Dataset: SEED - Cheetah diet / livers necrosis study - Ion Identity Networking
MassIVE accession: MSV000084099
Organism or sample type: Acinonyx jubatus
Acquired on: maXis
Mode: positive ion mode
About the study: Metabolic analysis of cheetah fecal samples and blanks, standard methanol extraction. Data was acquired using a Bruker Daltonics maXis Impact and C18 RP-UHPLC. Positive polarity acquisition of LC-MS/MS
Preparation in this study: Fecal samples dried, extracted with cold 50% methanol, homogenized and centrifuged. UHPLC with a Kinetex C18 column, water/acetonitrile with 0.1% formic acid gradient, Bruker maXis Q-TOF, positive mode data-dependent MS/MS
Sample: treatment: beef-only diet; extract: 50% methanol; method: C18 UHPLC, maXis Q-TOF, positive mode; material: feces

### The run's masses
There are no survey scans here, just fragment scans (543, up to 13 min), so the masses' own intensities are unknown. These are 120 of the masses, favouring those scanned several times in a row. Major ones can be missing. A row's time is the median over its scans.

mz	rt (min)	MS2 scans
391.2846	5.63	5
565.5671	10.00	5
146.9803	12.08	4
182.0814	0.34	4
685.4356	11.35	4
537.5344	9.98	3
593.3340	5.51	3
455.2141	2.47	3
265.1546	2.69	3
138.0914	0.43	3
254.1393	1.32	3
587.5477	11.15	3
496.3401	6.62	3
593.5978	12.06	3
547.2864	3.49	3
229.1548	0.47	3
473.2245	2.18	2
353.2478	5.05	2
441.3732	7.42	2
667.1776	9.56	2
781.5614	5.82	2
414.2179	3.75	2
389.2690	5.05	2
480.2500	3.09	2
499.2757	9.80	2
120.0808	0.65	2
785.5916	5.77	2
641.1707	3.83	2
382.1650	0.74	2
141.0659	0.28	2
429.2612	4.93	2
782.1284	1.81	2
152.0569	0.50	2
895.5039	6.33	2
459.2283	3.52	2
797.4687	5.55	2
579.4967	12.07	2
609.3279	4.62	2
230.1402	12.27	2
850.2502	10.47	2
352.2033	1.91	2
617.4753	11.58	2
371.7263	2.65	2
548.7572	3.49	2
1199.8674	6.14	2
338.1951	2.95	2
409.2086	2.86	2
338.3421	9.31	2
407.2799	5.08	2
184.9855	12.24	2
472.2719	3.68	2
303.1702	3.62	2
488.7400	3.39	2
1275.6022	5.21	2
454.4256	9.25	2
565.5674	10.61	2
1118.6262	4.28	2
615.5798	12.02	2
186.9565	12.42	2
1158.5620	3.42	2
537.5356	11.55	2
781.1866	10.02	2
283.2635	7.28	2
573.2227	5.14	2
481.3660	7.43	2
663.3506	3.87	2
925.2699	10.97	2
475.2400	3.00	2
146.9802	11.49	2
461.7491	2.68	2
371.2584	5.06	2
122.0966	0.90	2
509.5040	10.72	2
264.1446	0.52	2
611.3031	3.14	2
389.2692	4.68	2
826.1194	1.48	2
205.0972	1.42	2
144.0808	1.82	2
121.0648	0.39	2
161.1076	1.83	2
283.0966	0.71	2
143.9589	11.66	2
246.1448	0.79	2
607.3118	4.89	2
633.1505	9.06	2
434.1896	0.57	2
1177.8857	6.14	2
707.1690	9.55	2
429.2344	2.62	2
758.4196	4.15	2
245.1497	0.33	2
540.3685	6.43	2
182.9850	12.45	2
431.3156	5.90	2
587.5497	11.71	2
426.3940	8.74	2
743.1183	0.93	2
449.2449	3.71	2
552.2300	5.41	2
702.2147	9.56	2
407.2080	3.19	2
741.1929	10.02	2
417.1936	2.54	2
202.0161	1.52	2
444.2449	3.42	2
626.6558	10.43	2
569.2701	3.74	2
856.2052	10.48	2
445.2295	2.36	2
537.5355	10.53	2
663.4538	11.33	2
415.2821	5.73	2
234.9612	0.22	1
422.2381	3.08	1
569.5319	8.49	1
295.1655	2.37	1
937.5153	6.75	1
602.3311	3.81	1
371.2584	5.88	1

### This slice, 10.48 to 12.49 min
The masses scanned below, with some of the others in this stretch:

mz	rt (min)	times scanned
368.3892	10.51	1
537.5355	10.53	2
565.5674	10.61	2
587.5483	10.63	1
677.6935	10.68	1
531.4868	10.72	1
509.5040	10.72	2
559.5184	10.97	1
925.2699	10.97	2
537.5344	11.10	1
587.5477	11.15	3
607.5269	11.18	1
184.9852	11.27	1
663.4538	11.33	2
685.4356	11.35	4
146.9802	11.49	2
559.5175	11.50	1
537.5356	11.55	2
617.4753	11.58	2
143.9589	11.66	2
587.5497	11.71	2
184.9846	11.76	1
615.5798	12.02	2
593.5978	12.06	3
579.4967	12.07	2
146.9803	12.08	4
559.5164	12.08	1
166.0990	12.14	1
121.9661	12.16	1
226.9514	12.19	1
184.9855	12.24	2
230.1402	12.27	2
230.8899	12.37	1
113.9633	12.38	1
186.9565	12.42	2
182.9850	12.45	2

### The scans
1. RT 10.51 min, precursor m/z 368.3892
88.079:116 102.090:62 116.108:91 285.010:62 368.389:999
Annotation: Ion formula probably C24H50NO+. This scan alone may not settle the call.

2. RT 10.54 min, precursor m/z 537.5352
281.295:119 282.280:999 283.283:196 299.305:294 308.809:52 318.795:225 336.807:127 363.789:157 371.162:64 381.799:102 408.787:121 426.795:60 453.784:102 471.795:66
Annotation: Tentatively N-[2-(hexadecanoylamino)ethyl]hexadecanamide, CCCCCCCCCCCCCCCC(=O)NCCNC(=O)CCCCCCCCCCCCCCC or a related isomer (C34H68N2O2, [M+H]+).
Annotated peaks: 299.305 C18H39N2O+; 282.280 C18H36NO+; 281.295 C18H37N2+

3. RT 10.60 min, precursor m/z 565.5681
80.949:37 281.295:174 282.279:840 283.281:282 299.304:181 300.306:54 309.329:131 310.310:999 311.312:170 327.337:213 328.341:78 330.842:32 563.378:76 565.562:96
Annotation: [M+H]+ of C36H72N2O2; probably N-[2-(hexadecanoylamino)ethyl]octadecanamide, CCCCCCCCCCCCCCCCCC(=O)NCCNC(=O)CCCCCCCCCCCCCCC or a near isomer. Likely class: Fatty Acyls.
Annotated peaks: 565.562 C36H73N2O2+ (precursor); 327.337 C20H43N2O+; 310.310 C20H40NO+; 282.279 C18H36NO+; 281.295 C18H37N2+

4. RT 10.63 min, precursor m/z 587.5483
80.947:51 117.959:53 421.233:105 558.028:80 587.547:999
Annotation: Comes out with scan 3, and together they fit one molecule, C36H72N2O2, as [M+H]+ there and [M+Na]+ here. So this ion is probably C36H72N2NaO2+.

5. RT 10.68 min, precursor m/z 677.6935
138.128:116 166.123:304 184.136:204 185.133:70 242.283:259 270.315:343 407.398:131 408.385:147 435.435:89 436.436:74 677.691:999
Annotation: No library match. No confident formula. By mass alone: 166.123 C10H16NO+, 138.128 C9H16N+.

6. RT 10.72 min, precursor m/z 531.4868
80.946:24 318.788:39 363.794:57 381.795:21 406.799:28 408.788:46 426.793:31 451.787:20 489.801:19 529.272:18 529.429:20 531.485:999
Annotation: Composition C32H64N2NaO2+; not identified further. This ion alone may not settle the call.

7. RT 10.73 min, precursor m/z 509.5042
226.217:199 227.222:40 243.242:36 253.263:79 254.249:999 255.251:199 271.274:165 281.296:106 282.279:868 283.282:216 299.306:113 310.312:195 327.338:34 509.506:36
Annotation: Tentatively N-[2-(tetradecanoylamino)ethyl]hexadecanamide, CCCCCCCCCCCCCCCC(=O)NCCNC(=O)CCCCCCCCCCCCC or a related isomer (C32H64N2O2, [M+H]+). Likely class: Fatty Acyls.
Annotated peaks: 509.506 C32H65N2O2+ (precursor); 299.306 C18H39N2O+; 282.279 C18H36NO+; 281.296 C18H37N2+; 271.274 C16H35N2O+; 254.249 C16H32NO+; 253.263 C16H33N2+; 226.217 C14H28NO+

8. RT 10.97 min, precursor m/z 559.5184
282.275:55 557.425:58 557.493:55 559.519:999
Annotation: Composition C34H68N2NaO2+; not identified further. This ion alone may not settle the call.

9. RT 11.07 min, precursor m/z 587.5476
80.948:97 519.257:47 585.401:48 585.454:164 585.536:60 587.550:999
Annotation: Likely inorganic or metal-containing ion. This scan alone may not settle the call.

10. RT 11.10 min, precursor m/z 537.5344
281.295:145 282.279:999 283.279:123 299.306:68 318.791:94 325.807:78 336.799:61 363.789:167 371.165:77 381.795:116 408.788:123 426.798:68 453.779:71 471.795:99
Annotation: Tentatively N-[2-(hexadecanoylamino)ethyl]hexadecanamide, CCCCCCCCCCCCCCCC(=O)NCCNC(=O)CCCCCCCCCCCCCCC or a related isomer (C34H68N2O2, [M+H]+).
Annotated peaks: 299.306 C18H39N2O+; 282.279 C18H36NO+; 281.295 C18H37N2+

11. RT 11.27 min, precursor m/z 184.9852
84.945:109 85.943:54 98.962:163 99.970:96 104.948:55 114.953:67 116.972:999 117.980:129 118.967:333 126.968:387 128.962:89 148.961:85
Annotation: Likely inorganic or metal-containing ion.

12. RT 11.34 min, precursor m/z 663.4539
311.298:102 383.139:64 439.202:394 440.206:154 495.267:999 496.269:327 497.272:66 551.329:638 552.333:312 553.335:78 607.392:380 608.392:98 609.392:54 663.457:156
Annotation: Neutral formula C42H63O4P ([M+H]+); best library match Tris(2,4-di-tert-butylphenyl)phosphate, SMILES c1cc(OP(=O)(Oc2ccc(C(C)(C)C)cc2C(C)(C)C)Oc2ccc(C(C)(C)C)cc2C(C)(C)C)c(C(C)(C)C)cc1C(C)(C)C.
Annotated peaks: 663.457 C42H64O4P+ (precursor); 607.392 C38H56O4P+ loss of C4H8; 551.329 C34H48O4P+ loss of C8H16; 495.267 C30H40O4P+ loss of C12H24; 439.202 C26H32O4P+

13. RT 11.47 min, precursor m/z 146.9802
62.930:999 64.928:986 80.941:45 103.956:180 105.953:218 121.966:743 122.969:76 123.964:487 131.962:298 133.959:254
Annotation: Likely inorganic or metal-containing ion.

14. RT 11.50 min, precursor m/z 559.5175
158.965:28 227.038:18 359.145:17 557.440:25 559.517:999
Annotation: Composition C34H68N2NaO2+; not identified further. This ion alone may not settle the call.

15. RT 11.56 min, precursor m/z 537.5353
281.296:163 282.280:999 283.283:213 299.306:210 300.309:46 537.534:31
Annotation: Tentatively N-[2-(hexadecanoylamino)ethyl]hexadecanamide, CCCCCCCCCCCCCCCC(=O)NCCNC(=O)CCCCCCCCCCCCCCC or a related isomer (C34H68N2O2, [M+H]+). Likely class: Fatty Acyls.
Annotated peaks: 537.534 C34H69N2O2+ (precursor); 299.306 C18H39N2O+; 282.280 C18H36NO+; 281.296 C18H37N2+

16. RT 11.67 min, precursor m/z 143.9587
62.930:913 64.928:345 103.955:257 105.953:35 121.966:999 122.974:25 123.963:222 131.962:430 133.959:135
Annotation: Likely inorganic or metal-containing ion.

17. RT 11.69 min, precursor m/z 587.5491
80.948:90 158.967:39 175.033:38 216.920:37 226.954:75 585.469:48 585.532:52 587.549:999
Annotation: Likely inorganic or metal-containing ion.

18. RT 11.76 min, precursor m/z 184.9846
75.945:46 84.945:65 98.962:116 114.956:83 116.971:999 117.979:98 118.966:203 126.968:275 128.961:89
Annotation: Likely inorganic or metal-containing ion.

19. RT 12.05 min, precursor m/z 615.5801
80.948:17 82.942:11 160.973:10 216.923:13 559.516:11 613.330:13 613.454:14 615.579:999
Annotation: Composition C38H76N2NaO2+; not identified further. This ion alone may not settle the call.

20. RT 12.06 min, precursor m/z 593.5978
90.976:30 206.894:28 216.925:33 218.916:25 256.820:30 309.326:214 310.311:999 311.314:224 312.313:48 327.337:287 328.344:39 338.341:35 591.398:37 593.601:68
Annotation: [M+H]+ of C38H76N2O2; probably CCCCCCCCCCCCCCCCCC(=O)NCCNC(=O)CCCCCCCCCCCCCCCCC or a near isomer. Likely class: Fatty Acyls.
Annotated peaks: 593.601 C38H77N2O2+ (precursor); 327.337 C20H43N2O+; 310.311 C20H40NO+; 309.326 C20H41N2+

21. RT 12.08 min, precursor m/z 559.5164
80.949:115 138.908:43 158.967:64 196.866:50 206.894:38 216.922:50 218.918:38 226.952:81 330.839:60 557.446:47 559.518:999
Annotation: Likely inorganic or metal-containing ion.

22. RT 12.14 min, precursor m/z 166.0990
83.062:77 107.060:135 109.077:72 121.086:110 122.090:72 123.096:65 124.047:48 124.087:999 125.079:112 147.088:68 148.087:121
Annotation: Ion C8H12N3O+, likely [M+H]+ of C8H11N3O; structure open.
Structure candidates for C8H11N3O [M+H]+, most likely first: N-(2,4-diaminophenyl)acetamide, CC(=O)Nc1ccc(N)cc1N (6%); CC(=O)Nc1ccc(C)c(N)n1 (in silico) (5%); CC(=O)Nc1nc(N)ccc1C (in silico) (4%); CC(=O)Nc1cc(C)cc(N)n1 (in silico) (4%); not listed (81%)
Annotated peaks: 148.087 C8H10N3+ loss of H2O; 124.087 C6H10N3+ loss of C2H2O; 109.077 C6H9N2+ loss of C2H3NO; 107.060 C6H7N2+ loss of C2H5NO

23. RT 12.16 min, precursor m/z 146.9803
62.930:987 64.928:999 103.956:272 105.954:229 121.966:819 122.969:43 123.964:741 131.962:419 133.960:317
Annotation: Likely inorganic or metal-containing ion.

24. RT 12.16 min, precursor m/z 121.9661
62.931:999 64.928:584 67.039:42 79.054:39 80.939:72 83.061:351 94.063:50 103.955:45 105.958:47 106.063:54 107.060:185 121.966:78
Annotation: Likely inorganic or metal-containing ion.

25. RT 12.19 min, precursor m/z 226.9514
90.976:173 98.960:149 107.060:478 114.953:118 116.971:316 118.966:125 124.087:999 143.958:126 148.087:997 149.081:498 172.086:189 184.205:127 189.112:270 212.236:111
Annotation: Likely salt cluster ion. This scan alone may not settle the call.

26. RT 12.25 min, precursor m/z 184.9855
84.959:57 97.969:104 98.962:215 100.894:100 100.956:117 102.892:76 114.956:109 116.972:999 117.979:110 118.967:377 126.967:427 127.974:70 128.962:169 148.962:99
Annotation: Likely inorganic or metal-containing ion.

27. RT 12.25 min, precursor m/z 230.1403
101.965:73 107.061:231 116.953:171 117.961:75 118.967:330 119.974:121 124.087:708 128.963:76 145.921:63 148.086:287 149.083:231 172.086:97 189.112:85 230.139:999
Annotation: Ion formula probably C12H16N5+. This scan alone may not settle the call.

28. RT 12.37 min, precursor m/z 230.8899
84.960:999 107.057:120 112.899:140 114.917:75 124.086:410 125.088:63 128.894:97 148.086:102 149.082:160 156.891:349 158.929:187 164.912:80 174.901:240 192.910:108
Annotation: Likely inorganic or metal-containing ion.

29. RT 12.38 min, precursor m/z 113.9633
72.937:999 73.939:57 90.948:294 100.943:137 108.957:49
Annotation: Likely inorganic or metal-containing ion.

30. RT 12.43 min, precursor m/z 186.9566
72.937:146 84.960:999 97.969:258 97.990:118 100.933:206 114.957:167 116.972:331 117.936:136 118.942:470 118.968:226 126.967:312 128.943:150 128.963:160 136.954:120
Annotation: Likely inorganic or metal-containing ion.

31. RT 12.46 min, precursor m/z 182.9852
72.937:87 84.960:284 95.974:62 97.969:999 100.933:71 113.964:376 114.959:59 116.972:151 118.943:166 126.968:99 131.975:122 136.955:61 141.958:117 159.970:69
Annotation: Likely inorganic or metal-containing ion.

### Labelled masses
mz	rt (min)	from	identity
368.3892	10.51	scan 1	tentatively C24H50NO+
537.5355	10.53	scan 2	tentatively N-[2-(hexadecanoylamino)ethyl]hexadecanamide or an isomer, C34H68N2O2 [M+H]+, usually a lab contaminant
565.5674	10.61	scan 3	likely N-[2-(hexadecanoylamino)ethyl]octadecanamide or an isomer, C36H72N2O2 [M+H]+, usually a lab contaminant
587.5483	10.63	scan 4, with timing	probably [M+Na]+ of the molecule that gives 565.5674 (likely N-[2-(hexadecanoylamino)ethyl]octadecanamide or an isomer), usually a lab contaminant
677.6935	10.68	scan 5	unlabelled
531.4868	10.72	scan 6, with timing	probably [M+Na]+ of the molecule that gives 509.5040 (C32H64N2O2), usually a lab contaminant
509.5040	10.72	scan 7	tentatively N-[2-(tetradecanoylamino)ethyl]hexadecanamide or an isomer, C32H64N2O2 [M+H]+, usually a lab contaminant
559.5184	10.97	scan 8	probably C34H68N2NaO2+
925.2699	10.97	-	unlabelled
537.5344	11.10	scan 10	tentatively N-[2-(hexadecanoylamino)ethyl]hexadecanamide or an isomer, C34H68N2O2 [M+H]+, usually a lab contaminant
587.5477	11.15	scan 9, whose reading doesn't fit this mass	unlabelled
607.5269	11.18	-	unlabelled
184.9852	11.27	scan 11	probably an inorganic or metal-containing ion
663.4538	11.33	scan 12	putatively Tris(2,4-di-tert-butylphenyl)phosphate, C42H63O4P [M+H]+, usually a lab contaminant
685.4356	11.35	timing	probably [M+Na]+ of the molecule that gives 663.4538 (putatively Tris(2,4-di-tert-butylphenyl)phosphate), usually a lab contaminant
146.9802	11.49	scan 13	probably an inorganic or metal-containing ion
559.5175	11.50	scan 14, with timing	probably [M+Na]+ of the molecule that gives 537.5356 (tentatively N-[2-(hexadecanoylamino)ethyl]hexadecanamide or an isomer), usually a lab contaminant
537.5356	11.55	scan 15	tentatively N-[2-(hexadecanoylamino)ethyl]hexadecanamide or an isomer, C34H68N2O2 [M+H]+, usually a lab contaminant
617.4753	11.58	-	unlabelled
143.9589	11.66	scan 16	probably an inorganic or metal-containing ion
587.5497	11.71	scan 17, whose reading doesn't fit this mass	unlabelled
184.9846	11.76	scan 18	probably an inorganic or metal-containing ion
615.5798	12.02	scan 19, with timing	probably [M+Na]+ of the molecule that gives 593.5978 (C38H76N2O2), usually a lab contaminant
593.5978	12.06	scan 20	likely CCCCCCCCCCCCCCCCCC(=O)NCCNC(=O)CCCCCCCCCCCCCCCCC or an isomer, C38H76N2O2 [M+H]+, usually a lab contaminant
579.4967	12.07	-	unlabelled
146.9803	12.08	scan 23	probably an inorganic or metal-containing ion
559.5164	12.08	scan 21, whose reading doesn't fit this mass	unlabelled
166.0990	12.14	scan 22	probably C8H11N3O [M+H]+
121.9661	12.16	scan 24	probably an inorganic or metal-containing ion
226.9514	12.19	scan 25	probably a salt cluster ion
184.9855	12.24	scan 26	probably an inorganic or metal-containing ion
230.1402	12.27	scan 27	tentatively C12H16N5+
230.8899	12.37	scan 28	probably an inorganic or metal-containing ion
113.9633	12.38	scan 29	probably an inorganic or metal-containing ion
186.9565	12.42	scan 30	probably an inorganic or metal-containing ion
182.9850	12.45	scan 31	probably an inorganic or metal-containing ion

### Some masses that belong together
- At 10.61 min, 2 masses probably come from one molecule, likely N-[2-(hexadecanoylamino)ethyl]octadecanamide or an isomer (C36H72N2O2), usually a lab contaminant: 565.5674 [M+H]+ and 587.5483 [M+Na]+.
- At 10.72 min, 2 masses probably come from one molecule, tentatively N-[2-(tetradecanoylamino)ethyl]hexadecanamide or an isomer (C32H64N2O2), usually a lab contaminant: 509.5040 [M+H]+ and 531.4868 [M+Na]+.
- At 11.33 min, 2 masses probably come from one molecule, putatively Tris(2,4-di-tert-butylphenyl)phosphate (C42H63O4P), usually a lab contaminant: 663.4538 [M+H]+ and 685.4356 [M+Na]+.
- At 11.55 min, 2 masses probably come from one molecule, tentatively N-[2-(hexadecanoylamino)ethyl]hexadecanamide or an isomer (C34H68N2O2), usually a lab contaminant: 537.5356 [M+H]+ and 559.5175 [M+Na]+.
- At 12.06 min, 2 masses probably come from one molecule, likely CCCCCCCCCCCCCCCCCC(=O)NCCNC(=O)CCCCCCCCCCCCCCCCC or an isomer (C38H76N2O2), usually a lab contaminant: 593.5978 [M+H]+ and 615.5798 [M+Na]+.